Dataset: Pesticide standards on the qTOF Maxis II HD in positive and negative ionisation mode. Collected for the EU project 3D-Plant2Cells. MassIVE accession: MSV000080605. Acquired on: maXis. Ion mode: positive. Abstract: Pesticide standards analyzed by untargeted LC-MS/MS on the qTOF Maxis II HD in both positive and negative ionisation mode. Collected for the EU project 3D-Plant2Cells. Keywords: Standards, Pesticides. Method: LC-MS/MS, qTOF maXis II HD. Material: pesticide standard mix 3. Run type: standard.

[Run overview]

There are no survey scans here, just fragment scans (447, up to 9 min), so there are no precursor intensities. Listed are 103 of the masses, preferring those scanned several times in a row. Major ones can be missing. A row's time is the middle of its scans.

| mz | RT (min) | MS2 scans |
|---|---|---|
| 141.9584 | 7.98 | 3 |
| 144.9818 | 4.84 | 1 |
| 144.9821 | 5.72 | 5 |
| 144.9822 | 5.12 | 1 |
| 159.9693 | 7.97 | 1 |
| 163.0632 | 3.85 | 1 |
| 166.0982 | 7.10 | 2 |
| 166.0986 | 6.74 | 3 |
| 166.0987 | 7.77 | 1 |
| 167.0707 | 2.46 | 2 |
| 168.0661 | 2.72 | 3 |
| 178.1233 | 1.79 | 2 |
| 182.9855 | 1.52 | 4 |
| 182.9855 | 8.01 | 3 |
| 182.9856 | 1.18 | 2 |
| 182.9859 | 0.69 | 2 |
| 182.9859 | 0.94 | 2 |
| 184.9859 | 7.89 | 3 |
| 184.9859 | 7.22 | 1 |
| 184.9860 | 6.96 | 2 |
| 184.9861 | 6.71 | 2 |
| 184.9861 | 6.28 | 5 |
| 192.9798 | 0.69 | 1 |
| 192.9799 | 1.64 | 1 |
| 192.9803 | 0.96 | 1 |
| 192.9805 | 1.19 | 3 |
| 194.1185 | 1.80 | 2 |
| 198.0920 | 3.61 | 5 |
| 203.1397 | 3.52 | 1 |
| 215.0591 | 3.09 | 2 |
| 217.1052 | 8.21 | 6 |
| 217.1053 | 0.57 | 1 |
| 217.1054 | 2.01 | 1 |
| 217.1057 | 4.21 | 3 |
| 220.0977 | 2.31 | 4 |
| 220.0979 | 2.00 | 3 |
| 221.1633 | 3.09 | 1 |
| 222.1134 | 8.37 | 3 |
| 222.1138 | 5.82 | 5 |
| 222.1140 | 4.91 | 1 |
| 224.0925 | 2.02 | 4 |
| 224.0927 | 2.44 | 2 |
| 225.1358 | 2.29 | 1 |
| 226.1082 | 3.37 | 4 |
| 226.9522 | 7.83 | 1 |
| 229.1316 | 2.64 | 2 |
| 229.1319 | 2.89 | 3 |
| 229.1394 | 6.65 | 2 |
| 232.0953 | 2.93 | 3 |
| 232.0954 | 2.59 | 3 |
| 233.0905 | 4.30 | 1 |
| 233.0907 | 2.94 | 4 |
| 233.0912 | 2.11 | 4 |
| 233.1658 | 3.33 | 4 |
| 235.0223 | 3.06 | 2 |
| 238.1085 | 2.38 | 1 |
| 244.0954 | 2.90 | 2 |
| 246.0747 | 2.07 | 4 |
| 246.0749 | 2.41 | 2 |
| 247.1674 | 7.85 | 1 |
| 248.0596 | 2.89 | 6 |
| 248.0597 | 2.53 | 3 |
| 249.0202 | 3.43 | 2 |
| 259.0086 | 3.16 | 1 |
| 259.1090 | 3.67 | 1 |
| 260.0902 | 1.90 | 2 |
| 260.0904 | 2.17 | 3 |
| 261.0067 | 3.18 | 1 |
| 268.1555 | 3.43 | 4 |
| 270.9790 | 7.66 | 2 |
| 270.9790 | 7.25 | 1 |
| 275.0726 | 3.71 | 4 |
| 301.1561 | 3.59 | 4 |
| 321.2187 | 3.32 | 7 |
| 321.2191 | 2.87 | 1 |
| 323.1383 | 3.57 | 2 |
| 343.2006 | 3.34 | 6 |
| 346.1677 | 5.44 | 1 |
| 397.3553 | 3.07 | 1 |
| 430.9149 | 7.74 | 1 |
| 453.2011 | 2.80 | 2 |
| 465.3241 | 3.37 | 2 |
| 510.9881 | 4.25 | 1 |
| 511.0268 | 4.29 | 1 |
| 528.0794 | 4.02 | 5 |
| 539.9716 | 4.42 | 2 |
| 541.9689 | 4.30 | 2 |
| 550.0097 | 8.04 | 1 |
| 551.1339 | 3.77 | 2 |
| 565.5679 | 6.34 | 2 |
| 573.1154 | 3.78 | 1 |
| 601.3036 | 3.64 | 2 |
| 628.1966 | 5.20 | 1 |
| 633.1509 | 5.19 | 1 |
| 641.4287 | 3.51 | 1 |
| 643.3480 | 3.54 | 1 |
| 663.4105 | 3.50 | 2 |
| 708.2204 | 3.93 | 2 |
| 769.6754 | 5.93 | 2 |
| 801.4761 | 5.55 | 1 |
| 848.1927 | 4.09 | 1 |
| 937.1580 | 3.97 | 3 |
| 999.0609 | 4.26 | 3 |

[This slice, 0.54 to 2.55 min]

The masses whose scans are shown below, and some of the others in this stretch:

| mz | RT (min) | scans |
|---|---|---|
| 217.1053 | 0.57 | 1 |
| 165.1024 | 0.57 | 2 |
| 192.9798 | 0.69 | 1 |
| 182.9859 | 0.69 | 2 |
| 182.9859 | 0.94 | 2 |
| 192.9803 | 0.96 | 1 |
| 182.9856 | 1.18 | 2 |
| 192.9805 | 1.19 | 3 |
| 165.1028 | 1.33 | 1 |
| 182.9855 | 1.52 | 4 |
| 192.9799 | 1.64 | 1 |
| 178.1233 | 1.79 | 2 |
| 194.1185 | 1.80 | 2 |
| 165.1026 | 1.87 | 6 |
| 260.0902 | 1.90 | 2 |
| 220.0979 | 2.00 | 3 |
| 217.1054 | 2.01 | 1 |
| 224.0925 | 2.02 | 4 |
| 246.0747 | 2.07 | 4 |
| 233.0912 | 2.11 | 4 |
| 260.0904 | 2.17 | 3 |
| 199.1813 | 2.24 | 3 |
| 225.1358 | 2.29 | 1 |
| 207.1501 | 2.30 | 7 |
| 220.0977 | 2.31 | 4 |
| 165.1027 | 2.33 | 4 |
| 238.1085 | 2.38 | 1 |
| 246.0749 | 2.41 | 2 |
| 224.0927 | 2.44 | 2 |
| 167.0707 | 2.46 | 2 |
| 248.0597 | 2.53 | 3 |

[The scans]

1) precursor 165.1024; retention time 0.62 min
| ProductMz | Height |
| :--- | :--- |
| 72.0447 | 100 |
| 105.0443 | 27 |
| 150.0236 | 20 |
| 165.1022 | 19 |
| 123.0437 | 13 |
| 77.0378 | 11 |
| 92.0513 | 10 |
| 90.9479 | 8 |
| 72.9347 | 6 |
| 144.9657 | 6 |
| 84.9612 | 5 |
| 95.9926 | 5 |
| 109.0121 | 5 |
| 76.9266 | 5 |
Tentatively Fenuron, CN(C)C(=O)Nc1ccccc1 (C9H12N2O, [M+H]+). This spectrum alone may not be enough to confirm it. (p = 0.53).
Annotated peaks: m/z 72.0447 C3H6NO+ (C6H7N lost) | m/z 77.0378 C6H5+ (C3H8N2O lost) | m/z 105.0443 C6H5N2+ (C3H8O lost) | m/z 165.1022 C9H13N2O+ precursor
Candidates for C9H12N2O [M+H]+, with the chance of each: Fenuron, CN(C)C(=O)Nc1ccccc1 (0.53) | something else (0.47)

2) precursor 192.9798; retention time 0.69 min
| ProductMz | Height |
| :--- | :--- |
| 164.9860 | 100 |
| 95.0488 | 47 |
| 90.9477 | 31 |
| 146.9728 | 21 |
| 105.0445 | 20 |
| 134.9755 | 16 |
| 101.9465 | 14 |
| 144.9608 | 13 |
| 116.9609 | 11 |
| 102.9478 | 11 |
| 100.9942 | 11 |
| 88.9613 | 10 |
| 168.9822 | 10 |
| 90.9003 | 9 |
Reads as inorganic or metal-containing ion. (p = 0.65)

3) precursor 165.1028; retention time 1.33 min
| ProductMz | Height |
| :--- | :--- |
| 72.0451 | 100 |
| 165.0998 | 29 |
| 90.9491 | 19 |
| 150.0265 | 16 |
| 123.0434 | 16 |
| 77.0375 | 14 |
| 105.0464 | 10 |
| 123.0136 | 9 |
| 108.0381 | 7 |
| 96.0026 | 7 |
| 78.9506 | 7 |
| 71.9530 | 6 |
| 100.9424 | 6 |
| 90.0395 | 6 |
Tentatively Fenuron, CN(C)C(=O)Nc1ccccc1 or a related isomer (C9H12N2O, [M+H]+). (p = 0.58). Likely class: Benzene and substituted derivatives.
Annotated peaks: m/z 72.0451 C3H6NO+ (C6H7N lost)
Candidates for C9H12N2O [M+H]+, with the chance of each: Fenuron, CN(C)C(=O)Nc1ccccc1 (0.45) | something else (0.55)

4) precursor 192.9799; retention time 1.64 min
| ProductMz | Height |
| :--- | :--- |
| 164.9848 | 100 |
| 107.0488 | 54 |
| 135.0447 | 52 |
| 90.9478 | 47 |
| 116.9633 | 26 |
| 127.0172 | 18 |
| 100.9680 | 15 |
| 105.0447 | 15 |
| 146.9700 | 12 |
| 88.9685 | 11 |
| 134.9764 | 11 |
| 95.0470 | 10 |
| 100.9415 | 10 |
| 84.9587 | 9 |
Reads as inorganic or metal-containing ion. (p = 0.80)

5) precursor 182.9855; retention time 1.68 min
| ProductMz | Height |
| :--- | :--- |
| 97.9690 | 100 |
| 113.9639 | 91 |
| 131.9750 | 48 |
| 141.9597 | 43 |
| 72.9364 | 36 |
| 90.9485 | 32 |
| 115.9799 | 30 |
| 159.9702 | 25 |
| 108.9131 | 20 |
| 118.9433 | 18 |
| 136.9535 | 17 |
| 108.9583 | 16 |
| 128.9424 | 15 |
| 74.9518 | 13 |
Reads as inorganic or metal-containing ion. (p = 0.80)

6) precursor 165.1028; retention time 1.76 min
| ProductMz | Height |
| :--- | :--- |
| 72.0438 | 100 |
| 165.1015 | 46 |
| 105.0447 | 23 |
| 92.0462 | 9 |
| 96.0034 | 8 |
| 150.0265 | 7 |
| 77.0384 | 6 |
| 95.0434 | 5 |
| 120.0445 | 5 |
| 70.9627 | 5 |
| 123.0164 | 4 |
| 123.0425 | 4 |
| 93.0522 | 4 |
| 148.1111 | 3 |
Ion formula C9H13N2O+; adduct and structure open. This scan alone may not settle the call. (p = 0.98).
Annotated peaks: m/z 72.0438 C3H6NO+ (C6H7N lost) | m/z 77.0384 C6H5+ (C3H8N2O lost) | m/z 105.0447 C6H5N2+ (C3H8O lost) | m/z 120.0445 C7H6NO+ (C2H7N lost) | m/z 165.1015 C9H13N2O+ precursor
Candidates, with the chance of each: (4-hydroxyanilino)methylidene-dimethylazanium, C[N+](C)=CNc1ccc(O)cc1 as [M+H]+ (0.28) | N'-(3-hydroxyphenyl)-N,N-dimethylformamidine, CN(C)C=Nc1cccc(O)c1 as [M+H]+ (0.13) | something else (0.59)

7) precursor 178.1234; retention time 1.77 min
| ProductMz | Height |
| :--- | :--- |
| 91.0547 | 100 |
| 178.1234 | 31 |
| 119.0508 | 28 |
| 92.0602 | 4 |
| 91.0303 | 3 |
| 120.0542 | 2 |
Best ion formula, uncertain: C11H16NO+. This spectrum alone may not be enough to confirm it. (p = 0.82).
Annotated peaks: m/z 91.0547 C7H7+ (C4H9NO lost) | m/z 178.1234 C11H16NO+ precursor
Candidates for C11H16NO [M]+, with the chance of each: (2-formylphenyl)methyl-trimethylazanium, C[N+](C)(C)Cc1ccccc1C=O (0.27) | (4-formylphenyl)methyl-trimethylazanium, C[N+](C)(C)Cc1ccc(C=O)cc1 (0.18) | trimethyl-(2-oxo-1-phenylethyl)azanium, C[N+](C)(C)C(C=O)c1ccccc1 (0.04) | trimethyl(phenacyl)azanium, C[N+](C)(C)CC(=O)c1ccccc1 (0.04) | something else (0.47)

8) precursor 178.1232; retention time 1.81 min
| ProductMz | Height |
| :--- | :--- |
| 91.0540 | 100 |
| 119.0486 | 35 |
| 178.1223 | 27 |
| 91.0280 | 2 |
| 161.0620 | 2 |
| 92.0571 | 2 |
Best ion formula, uncertain: C11H16NO+. This spectrum alone may not be enough to confirm it. (p = 0.82).
Annotated peaks: m/z 91.0540 C7H7+ (C4H9NO lost) | m/z 119.0486 C8H7O+ (C3H9N lost) | m/z 178.1223 C11H16NO+ precursor
Candidates for C11H16NO [M]+, with the chance of each: (2-formylphenyl)methyl-trimethylazanium, C[N+](C)(C)Cc1ccccc1C=O (0.27) | (4-formylphenyl)methyl-trimethylazanium, C[N+](C)(C)Cc1ccc(C=O)cc1 (0.18) | trimethyl-(2-oxo-1-phenylethyl)azanium, C[N+](C)(C)C(C=O)c1ccccc1 (0.04) | trimethyl(phenacyl)azanium, C[N+](C)(C)CC(=O)c1ccccc1 (0.04) | something else (0.47)

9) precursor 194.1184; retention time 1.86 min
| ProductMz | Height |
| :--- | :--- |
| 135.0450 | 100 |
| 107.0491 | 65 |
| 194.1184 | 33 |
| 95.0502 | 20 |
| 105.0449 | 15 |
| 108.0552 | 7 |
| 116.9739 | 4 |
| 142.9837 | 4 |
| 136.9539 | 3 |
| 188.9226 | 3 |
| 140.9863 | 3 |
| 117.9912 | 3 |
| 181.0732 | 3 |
Ion formula C11H16NO2+; adduct and structure open. This scan alone may not settle the call. (p = 0.98).
Annotated peaks: m/z 95.0502 C6H7O+ (C5H9NO lost) | m/z 107.0491 C7H7O+ (C4H9NO lost) | m/z 135.0450 C8H7O2+ (C3H9N lost) | m/z 194.1184 C11H16NO2+ precursor
Candidates, with the chance of each: (4-carboxyphenyl)methyl-trimethylazanium, C[N+](C)(C)Cc1ccc(C(=O)O)cc1 as [M]+ (0.13) | 2-phenyl-2-(trimethylazaniumyl)acetate, C[N+](C)(C)C(C(=O)[O-])c1ccccc1 as [M+H]+ (0.03) | C[N+](C)(C)CC(=O)c1ccc(O)cc1 as [M]+ (in silico) (0.03) | something else (0.81)

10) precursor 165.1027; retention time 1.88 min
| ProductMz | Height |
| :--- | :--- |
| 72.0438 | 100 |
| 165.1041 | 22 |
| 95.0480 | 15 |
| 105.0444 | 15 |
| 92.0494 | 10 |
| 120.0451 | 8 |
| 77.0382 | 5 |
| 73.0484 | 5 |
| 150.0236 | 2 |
Tentatively Fenuron, CN(C)C(=O)Nc1ccccc1 (C9H12N2O, [M+H]+). (p = 0.69). Likely class: Benzene and substituted derivatives.
Annotated peaks: m/z 72.0438 C3H6NO+ (C6H7N lost) | m/z 77.0382 C6H5+ (C3H8N2O lost) | m/z 92.0494 C6H6N+ (C3H7NO lost) | m/z 105.0444 C6H5N2+ (C3H8O lost) | m/z 120.0451 C7H6NO+ (C2H7N lost) | m/z 165.1041 C9H13N2O+ precursor
Candidates for C9H12N2O [M+H]+, with the chance of each: Fenuron, CN(C)C(=O)Nc1ccccc1 (0.69) | something else (0.31)

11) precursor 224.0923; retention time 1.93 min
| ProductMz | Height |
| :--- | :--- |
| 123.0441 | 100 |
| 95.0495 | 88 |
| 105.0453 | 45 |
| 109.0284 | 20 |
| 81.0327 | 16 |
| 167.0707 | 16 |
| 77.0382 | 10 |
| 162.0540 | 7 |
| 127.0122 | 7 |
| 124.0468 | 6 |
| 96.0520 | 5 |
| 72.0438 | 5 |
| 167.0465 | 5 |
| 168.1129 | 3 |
C11H13NO4, seen as [M+H]+. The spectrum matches Dioxacarb, c1(OC(=O)NC)ccccc1C1OCCO1 (MSI level 2). (Benzenoids > Benzene and substituted derivatives).
Annotated peaks: m/z 77.0382 C6H5+ phenyl | m/z 81.0327 C5H5O+ | m/z 95.0495 C6H7O+ | m/z 109.0284 C6H5O2+ | m/z 123.0441 C7H7O2+ | m/z 167.0707 C9H11O3+ (C2H3NO lost)

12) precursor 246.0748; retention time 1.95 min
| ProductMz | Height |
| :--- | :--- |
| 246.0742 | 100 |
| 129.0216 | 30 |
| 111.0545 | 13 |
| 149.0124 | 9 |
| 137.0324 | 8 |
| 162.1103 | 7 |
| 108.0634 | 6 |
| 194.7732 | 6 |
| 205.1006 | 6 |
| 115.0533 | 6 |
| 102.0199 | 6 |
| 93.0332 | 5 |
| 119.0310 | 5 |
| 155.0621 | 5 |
Comes out with scan 11, and the two masses fit one molecule, C11H13NO4, as [M+H]+ there and [M+Na]+ here. So this ion is probably C11H13NNaO4+.

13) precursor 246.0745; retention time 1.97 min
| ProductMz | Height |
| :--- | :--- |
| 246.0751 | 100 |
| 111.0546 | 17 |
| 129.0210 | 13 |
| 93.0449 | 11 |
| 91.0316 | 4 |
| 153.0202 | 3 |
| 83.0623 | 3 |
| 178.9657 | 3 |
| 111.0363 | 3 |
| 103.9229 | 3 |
Elutes with scan 11, and the two masses fit one molecule, C11H13NO4, as [M+H]+ there and [M+Na]+ here. The ion is then C11H13NNaO4+.

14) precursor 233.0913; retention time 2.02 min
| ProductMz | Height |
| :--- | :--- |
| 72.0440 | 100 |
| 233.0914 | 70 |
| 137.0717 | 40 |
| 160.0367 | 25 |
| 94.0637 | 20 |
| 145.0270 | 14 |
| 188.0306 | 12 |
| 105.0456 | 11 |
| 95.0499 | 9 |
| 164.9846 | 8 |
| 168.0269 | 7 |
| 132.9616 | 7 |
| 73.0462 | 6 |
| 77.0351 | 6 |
Best ion formula, uncertain: C10H14N2NaO3+. Another ion of the same compound would help confirm this. (p = 0.80).
Annotated peaks: m/z 72.0440 C3H6NO+ | m/z 94.0637 C4H9NNa+ | m/z 95.0499 C6H7O+ | m/z 105.0456 C6H5N2+ | m/z 137.0717 C7H9N2O+ (C3H5NaO2 lost) | m/z 145.0270 C7H6NaO2+ (C3H8N2O lost) | m/z 160.0367 C7H7NNaO2+ (C3H7NO lost) | m/z 233.0914 C10H14N2NaO3+ precursor

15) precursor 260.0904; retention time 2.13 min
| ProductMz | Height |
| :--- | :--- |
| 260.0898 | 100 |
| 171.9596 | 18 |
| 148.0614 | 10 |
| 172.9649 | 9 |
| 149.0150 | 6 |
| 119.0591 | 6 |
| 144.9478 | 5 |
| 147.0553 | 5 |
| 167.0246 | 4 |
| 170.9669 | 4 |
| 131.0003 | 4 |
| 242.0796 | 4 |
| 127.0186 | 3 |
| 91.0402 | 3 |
Neutral losses: H2O to 242.0796.

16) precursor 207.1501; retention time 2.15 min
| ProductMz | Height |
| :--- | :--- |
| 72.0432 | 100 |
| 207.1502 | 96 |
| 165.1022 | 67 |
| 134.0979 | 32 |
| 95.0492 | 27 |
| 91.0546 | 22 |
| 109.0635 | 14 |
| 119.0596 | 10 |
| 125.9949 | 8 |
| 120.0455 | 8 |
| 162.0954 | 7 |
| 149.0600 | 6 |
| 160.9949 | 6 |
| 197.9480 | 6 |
Best ion formula, uncertain: C12H19N2O+. Another ion of the same compound would help confirm this.

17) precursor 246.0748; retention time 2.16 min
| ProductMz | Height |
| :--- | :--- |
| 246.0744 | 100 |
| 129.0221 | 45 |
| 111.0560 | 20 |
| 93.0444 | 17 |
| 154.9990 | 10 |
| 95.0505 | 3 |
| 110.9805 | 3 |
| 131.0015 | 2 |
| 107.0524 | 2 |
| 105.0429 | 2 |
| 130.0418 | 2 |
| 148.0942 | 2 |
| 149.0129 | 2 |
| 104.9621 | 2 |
This mass peaks at the same time as that of scan 11, and the two masses fit one molecule, C11H13NO4, as [M+H]+ there and [M+Na]+ here. Tentatively Dioxacarb, CNC(=O)Oc1ccccc1C1OCCO1 (C11H13NO4, [M+Na]+). (p = 0.66) Likely class: Benzene and substituted derivatives. Another ion of the same compound would help confirm this.

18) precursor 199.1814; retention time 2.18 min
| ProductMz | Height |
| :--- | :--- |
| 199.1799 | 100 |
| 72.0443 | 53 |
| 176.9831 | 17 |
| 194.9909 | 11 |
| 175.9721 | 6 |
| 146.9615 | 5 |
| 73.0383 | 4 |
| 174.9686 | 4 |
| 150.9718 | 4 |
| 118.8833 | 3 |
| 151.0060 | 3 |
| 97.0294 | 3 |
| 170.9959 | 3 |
Tentatively Cycluron, CN(C)C(=O)NC1CCCCCCC1 (C11H22N2O, [M+H]+). (p = 0.65). Likely class: Organic carbonic acids and derivatives. This scan alone may not settle the call.
Annotated peaks: m/z 72.0443 C3H6NO+ | m/z 199.1799 C11H23N2O+ precursor
Candidates for C11H22N2O [M+H]+, with the chance of each: Cycluron, CN(C)C(=O)NC1CCCCCCC1 (0.65) | something else (0.35)

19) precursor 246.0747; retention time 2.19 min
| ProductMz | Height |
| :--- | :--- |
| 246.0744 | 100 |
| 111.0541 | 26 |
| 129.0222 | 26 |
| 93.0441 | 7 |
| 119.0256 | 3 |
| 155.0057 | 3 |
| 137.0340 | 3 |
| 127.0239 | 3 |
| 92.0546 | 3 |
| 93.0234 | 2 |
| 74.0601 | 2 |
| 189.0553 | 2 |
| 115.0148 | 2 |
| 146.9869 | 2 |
This mass peaks at the same time as that of scan 11, and the two masses fit one molecule, C11H13NO4, as [M+H]+ there and [M+Na]+ here. That would make the ion C11H13NNaO4+.

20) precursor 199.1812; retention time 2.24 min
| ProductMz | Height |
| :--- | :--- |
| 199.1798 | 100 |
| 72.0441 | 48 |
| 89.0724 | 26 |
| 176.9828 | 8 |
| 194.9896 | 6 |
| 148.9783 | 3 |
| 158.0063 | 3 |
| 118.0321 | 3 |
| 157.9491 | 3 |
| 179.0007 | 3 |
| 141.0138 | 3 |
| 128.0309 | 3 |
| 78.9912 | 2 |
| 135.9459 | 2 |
Tentatively Cycluron, CN(C)C(=O)NC1CCCCCCC1 (C11H22N2O, [M+H]+). (p = 0.70). Likely class: Organic carbonic acids and derivatives.
Annotated peaks: m/z 72.0441 C3H6NO+ | m/z 199.1798 C11H23N2O+ precursor
Candidates for C11H22N2O [M+H]+, with the chance of each: Cycluron, CN(C)C(=O)NC1CCCCCCC1 (0.70) | something else (0.30)

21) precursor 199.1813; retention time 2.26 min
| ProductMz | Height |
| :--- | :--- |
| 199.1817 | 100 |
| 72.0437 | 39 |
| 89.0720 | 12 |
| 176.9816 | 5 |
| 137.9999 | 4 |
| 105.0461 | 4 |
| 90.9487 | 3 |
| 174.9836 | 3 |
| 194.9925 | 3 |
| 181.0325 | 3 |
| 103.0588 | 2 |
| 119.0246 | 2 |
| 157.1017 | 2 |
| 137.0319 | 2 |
Tentatively Cycluron, CN(C)C(=O)NC1CCCCCCC1 (C11H22N2O, [M+H]+). (p = 0.70). Likely class: Organic carbonic acids and derivatives.
Annotated peaks: m/z 72.0437 C3H6NO+ | m/z 89.0720 C3H9N2O+ | m/z 199.1817 C11H23N2O+ precursor
Candidates for C11H22N2O [M+H]+, with the chance of each: Cycluron, CN(C)C(=O)NC1CCCCCCC1 (0.70) | something else (0.30)

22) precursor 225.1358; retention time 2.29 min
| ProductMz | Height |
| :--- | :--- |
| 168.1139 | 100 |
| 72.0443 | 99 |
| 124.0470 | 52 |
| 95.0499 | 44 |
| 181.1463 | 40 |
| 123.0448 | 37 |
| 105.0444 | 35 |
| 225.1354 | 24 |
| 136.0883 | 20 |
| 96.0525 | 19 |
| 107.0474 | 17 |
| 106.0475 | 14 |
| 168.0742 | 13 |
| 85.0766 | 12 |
Best ion formula, uncertain: C10H17N4O2+. (p = 0.56).
Annotated peaks: m/z 72.0443 C3H6NO+ | m/z 85.0766 C4H9N2+ | m/z 95.0499 C6H7O+ | m/z 105.0444 C6H5N2+ | m/z 107.0474 C5H5N3+• | m/z 123.0448 C7H7O2+ | m/z 168.1139 C8H14N3O+ (C2H3NO lost) | m/z 225.1354 C10H17N4O2+ precursor
Candidates for C10H16N4O2 [M+H]+, with the chance of each: Desmethyl-Pirimicarb, CNc1nc(C)c(C)c(OC(=O)N(C)C)n1 (0.21) | something else (0.79)

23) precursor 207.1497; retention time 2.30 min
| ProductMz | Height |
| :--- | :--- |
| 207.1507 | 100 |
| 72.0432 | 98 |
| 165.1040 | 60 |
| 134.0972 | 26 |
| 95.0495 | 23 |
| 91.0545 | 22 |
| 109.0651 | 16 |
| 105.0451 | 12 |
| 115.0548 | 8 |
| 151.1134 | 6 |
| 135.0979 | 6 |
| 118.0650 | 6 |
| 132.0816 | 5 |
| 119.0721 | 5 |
Tentatively Isoproturon, CC(C)c1ccc(NC(=O)N(C)C)cc1 (C12H18N2O, [M+H]+).

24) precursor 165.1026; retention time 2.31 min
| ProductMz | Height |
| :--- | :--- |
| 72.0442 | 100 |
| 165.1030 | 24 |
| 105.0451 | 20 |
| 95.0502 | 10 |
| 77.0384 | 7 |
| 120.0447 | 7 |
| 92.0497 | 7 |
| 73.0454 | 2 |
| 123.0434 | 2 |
Level 2: Fenuron | C9H12N2O | [M+H]+ | c1cccc(NC(=O)N(C)C)c1. (Benzenoids / Benzene and substituted derivatives).
Annotated peaks: m/z 72.0442 C3H6NO+ (C6H7N lost) | m/z 77.0384 C6H5+ phenyl | m/z 92.0497 C6H6N+ (C3H7NO lost) | m/z 95.0502 C6H7O+ (C3H6N2 lost) | m/z 105.0451 C6H5N2+ (C3H8O lost) | m/z 120.0447 C7H6NO+ (C2H7N lost) | m/z 165.1030 C9H13N2O+ precursor

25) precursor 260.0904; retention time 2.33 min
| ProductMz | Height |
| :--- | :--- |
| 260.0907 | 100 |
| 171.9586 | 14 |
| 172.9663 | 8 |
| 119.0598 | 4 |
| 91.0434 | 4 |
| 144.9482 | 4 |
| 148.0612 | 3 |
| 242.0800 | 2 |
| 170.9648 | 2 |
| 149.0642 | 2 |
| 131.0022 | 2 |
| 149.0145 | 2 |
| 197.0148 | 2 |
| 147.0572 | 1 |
Ion formula C12H15NNaO4+; adduct and structure open. Another ion of the same compound would help confirm this.

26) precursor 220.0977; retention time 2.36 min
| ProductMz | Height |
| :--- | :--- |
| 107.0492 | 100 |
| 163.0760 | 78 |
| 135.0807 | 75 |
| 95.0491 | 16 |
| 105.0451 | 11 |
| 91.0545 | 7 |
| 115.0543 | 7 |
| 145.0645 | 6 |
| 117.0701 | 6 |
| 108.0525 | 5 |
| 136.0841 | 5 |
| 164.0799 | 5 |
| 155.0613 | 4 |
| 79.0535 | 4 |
Ion formula C12H14NO3+; adduct and structure open. (p = 1.00). Likely class: Coumarans.
Annotated peaks: m/z 91.0545 C7H7+ | m/z 95.0491 C6H7O+ | m/z 107.0492 C7H7O+ | m/z 115.0543 C9H7+ | m/z 117.0701 C9H9+ | m/z 135.0807 C9H11O+ (C3H3NO2 lost) | m/z 145.0645 C10H9O+ (C2H5NO2 lost) | m/z 163.0760 C10H11O2+ (C2H3NO lost)

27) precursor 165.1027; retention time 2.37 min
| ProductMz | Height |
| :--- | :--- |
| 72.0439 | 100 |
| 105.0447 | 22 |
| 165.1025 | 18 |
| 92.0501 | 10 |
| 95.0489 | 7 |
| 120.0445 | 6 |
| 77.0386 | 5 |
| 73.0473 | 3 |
[M+H]+ of Fenuron (C9H12N2O); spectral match. CN(C)C(=O)Nc1ccccc1. (Benzenoids / Benzene and substituted derivatives).
Annotated peaks: m/z 72.0439 C3H6NO+ (C6H7N lost) | m/z 77.0386 C6H5+ phenyl | m/z 92.0501 C6H6N+ (C3H7NO lost) | m/z 95.0489 C6H7O+ (C3H6N2 lost) | m/z 105.0447 C6H5N2+ (C3H8O lost) | m/z 120.0445 C7H6NO+ (C2H7N lost) | m/z 165.1025 C9H13N2O+ precursor

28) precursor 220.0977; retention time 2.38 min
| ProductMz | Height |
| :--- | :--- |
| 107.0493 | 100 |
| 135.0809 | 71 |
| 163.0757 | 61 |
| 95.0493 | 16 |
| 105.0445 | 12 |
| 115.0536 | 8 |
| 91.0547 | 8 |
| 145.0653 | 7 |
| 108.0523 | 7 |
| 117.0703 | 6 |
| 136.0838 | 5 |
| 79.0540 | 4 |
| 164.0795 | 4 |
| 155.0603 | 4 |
Ion formula C12H14NO3+; adduct and structure open. (p = 1.00). Likely class: Coumarans.
Annotated peaks: m/z 79.0540 C6H7+ | m/z 91.0547 C7H7+ | m/z 95.0493 C6H7O+ | m/z 107.0493 C7H7O+ | m/z 115.0536 C9H7+ | m/z 117.0703 C9H9+ | m/z 135.0809 C9H11O+ (C3H3NO2 lost) | m/z 145.0653 C10H9O+ (C2H5NO2 lost) | m/z 163.0757 C10H11O2+ (C2H3NO lost)

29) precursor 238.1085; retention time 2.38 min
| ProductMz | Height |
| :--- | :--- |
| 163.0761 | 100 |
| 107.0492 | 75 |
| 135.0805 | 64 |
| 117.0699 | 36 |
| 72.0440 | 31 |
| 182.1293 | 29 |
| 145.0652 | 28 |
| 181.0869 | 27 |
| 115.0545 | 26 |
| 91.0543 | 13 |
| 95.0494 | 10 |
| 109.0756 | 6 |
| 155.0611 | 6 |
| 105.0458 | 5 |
[M+H]+ of 3-Hydroxycarbofuran (C12H15NO4); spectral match. CNC(=O)Oc1cccc2c1OC(C)(C)C2O. Class: Organoheterocyclic compounds > Coumarans.
Annotated peaks: m/z 72.0440 C3H6NO+ | m/z 91.0543 C7H7+ benzyl/tropylium | m/z 95.0494 C6H7O+ | m/z 107.0492 C7H7O+ | m/z 115.0545 C9H7+ | m/z 117.0699 C9H9+ | m/z 135.0805 C9H11O+ | m/z 145.0652 C10H9O+ (C2H7NO3 lost) | m/z 163.0761 C10H11O2+ (C2H5NO2 lost) | m/z 181.0869 C10H13O3+ (C2H3NO lost)

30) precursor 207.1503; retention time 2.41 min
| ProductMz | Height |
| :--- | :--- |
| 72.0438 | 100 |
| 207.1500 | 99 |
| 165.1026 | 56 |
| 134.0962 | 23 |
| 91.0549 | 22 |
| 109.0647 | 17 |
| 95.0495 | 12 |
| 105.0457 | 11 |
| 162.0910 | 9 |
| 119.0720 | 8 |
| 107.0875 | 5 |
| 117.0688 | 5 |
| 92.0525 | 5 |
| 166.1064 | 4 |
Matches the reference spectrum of Isoproturon. Formula C12H18N2O, ion [M+H]+, structure CC(C)c1ccc(NC(=O)N(C)C)cc1. Compound class: Benzenoids / Benzene and substituted derivatives.
Annotated peaks: m/z 72.0438 C3H6NO+ | m/z 91.0549 C7H7+ benzyl/tropylium | m/z 95.0495 C6H7O+ | m/z 105.0457 C6H5N2+ | m/z 109.0647 C7H9O+ (C5H10N2 lost) | m/z 134.0962 C9H12N+ (C3H7NO lost) | m/z 162.0910 C10H12NO+ (C2H7N lost) | m/z 165.1026 C9H13N2O+ (C3H6 lost) | m/z 207.1500 C12H19N2O+ precursor

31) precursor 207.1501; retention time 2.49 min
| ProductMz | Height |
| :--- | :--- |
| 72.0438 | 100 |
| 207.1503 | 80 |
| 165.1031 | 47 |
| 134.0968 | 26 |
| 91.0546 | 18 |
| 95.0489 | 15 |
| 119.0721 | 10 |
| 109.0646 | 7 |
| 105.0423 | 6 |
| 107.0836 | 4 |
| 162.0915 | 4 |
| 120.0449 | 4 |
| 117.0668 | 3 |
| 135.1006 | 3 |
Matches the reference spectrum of Isoproturon. Formula C12H18N2O, ion [M+H]+, structure CC(C)c1ccc(NC(=O)N(C)C)cc1. (Benzenoids / Benzene and substituted derivatives).
Annotated peaks: m/z 72.0438 C3H6NO+ | m/z 91.0546 C7H7+ benzyl/tropylium | m/z 95.0489 C6H7O+ | m/z 109.0646 C7H9O+ (C5H10N2 lost) | m/z 120.0449 C7H6NO+ (C5H13N lost) | m/z 134.0968 C9H12N+ (C3H7NO lost) | m/z 162.0915 C10H12NO+ (C2H7N lost) | m/z 165.1031 C9H13N2O+ (C3H6 lost) | m/z 207.1503 C12H19N2O+ precursor

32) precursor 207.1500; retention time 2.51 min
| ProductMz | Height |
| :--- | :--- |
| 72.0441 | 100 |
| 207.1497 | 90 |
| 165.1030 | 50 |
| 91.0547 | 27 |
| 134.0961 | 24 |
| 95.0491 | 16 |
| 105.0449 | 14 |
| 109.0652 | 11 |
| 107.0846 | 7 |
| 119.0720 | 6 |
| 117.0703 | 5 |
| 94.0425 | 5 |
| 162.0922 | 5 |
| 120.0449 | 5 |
C12H18N2O, seen as [M+H]+. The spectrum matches Isoproturon, CC(C)c1ccc(NC(=O)N(C)C)cc1 (MSI level 2). Belongs to Benzene and substituted derivatives.
Annotated peaks: m/z 72.0441 C3H6NO+ | m/z 91.0547 C7H7+ benzyl/tropylium | m/z 95.0491 C6H7O+ | m/z 105.0449 C6H5N2+ | m/z 109.0652 C7H9O+ (C5H10N2 lost) | m/z 117.0703 C9H9+ (C3H10N2O lost) | m/z 120.0449 C7H6NO+ (C5H13N lost) | m/z 134.0961 C9H12N+ (C3H7NO lost) | m/z 162.0922 C10H12NO+ (C2H7N lost) | m/z 165.1030 C9H13N2O+ (C3H6 lost) | m/z 207.1497 C12H19N2O+ precursor

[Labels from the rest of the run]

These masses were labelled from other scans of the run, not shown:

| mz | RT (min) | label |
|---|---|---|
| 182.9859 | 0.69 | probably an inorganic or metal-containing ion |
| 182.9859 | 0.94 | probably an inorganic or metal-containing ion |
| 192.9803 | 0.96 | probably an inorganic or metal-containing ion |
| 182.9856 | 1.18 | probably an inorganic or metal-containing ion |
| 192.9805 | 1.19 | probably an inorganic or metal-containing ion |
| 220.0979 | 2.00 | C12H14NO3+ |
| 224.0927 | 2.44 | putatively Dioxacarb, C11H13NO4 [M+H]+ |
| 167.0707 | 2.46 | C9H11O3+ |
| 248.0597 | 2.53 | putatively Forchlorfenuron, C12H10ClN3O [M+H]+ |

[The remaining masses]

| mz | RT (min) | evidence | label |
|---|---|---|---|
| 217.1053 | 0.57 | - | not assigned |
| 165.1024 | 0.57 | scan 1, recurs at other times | tentatively Fenuron, C9H12N2O [M+H]+ (perhaps background, or a peak's tail) |
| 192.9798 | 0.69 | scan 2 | probably an inorganic or metal-containing ion |
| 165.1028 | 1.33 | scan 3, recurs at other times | tentatively Fenuron or an isomer, C9H12N2O [M+H]+ (perhaps background, or a peak's tail) |
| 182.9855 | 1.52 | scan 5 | probably an inorganic or metal-containing ion |
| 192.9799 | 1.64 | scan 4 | probably an inorganic or metal-containing ion |
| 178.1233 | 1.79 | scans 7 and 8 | tentatively C11H16NO+ |
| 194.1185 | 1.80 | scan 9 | probably C11H16NO2+ |
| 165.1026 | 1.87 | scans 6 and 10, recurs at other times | tentatively Fenuron, C9H12N2O [M+H]+ (perhaps background, or a peak's tail) |
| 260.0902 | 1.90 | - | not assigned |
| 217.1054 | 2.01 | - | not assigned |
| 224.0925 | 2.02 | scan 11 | putatively Dioxacarb, C11H13NO4 [M+H]+ |
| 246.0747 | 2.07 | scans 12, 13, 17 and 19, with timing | probably [M+Na]+ of the molecule that gives 224.0925 (putatively Dioxacarb) |
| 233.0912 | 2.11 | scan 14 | tentatively C10H14N2NaO3+ |
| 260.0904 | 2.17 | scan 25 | probably C12H15NNaO4+ |
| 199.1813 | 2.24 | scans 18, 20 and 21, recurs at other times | tentatively Cycluron, C11H22N2O [M+H]+ (perhaps background, or a peak's tail) |
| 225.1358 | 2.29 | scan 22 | tentatively C10H17N4O2+ |
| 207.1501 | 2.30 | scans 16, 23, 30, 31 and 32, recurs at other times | putatively Isoproturon, C12H18N2O [M+H]+ (perhaps background, or a peak's tail) |
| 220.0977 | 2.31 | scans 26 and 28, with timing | probably [M+H-H2O]+ of the molecule that gives 238.1085 (putatively 3-Hydroxycarbofuran) |
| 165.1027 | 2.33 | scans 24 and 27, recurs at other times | putatively Fenuron, C9H12N2O [M+H]+ (perhaps background, or a peak's tail) |
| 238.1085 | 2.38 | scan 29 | putatively 3-Hydroxycarbofuran, C12H15NO4 [M+H]+ |
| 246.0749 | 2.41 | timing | probably [M+Na]+ of the molecule that gives 224.0927 (putatively Dioxacarb) |

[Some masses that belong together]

- At 2.02 min, 2 masses probably come from one molecule, putatively Dioxacarb (C11H13NO4): 224.0925 [M+H]+ and 246.0747 [M+Na]+.
- At 2.38 min, 2 masses probably come from one molecule, putatively 3-Hydroxycarbofuran (C12H15NO4): 238.1085 [M+H]+ and 220.0977 [M+H-H2O]+.
- At 2.44 min, 2 masses probably come from one molecule, putatively Dioxacarb (C11H13NO4): 224.0927 [M+H]+ and 246.0749 [M+Na]+.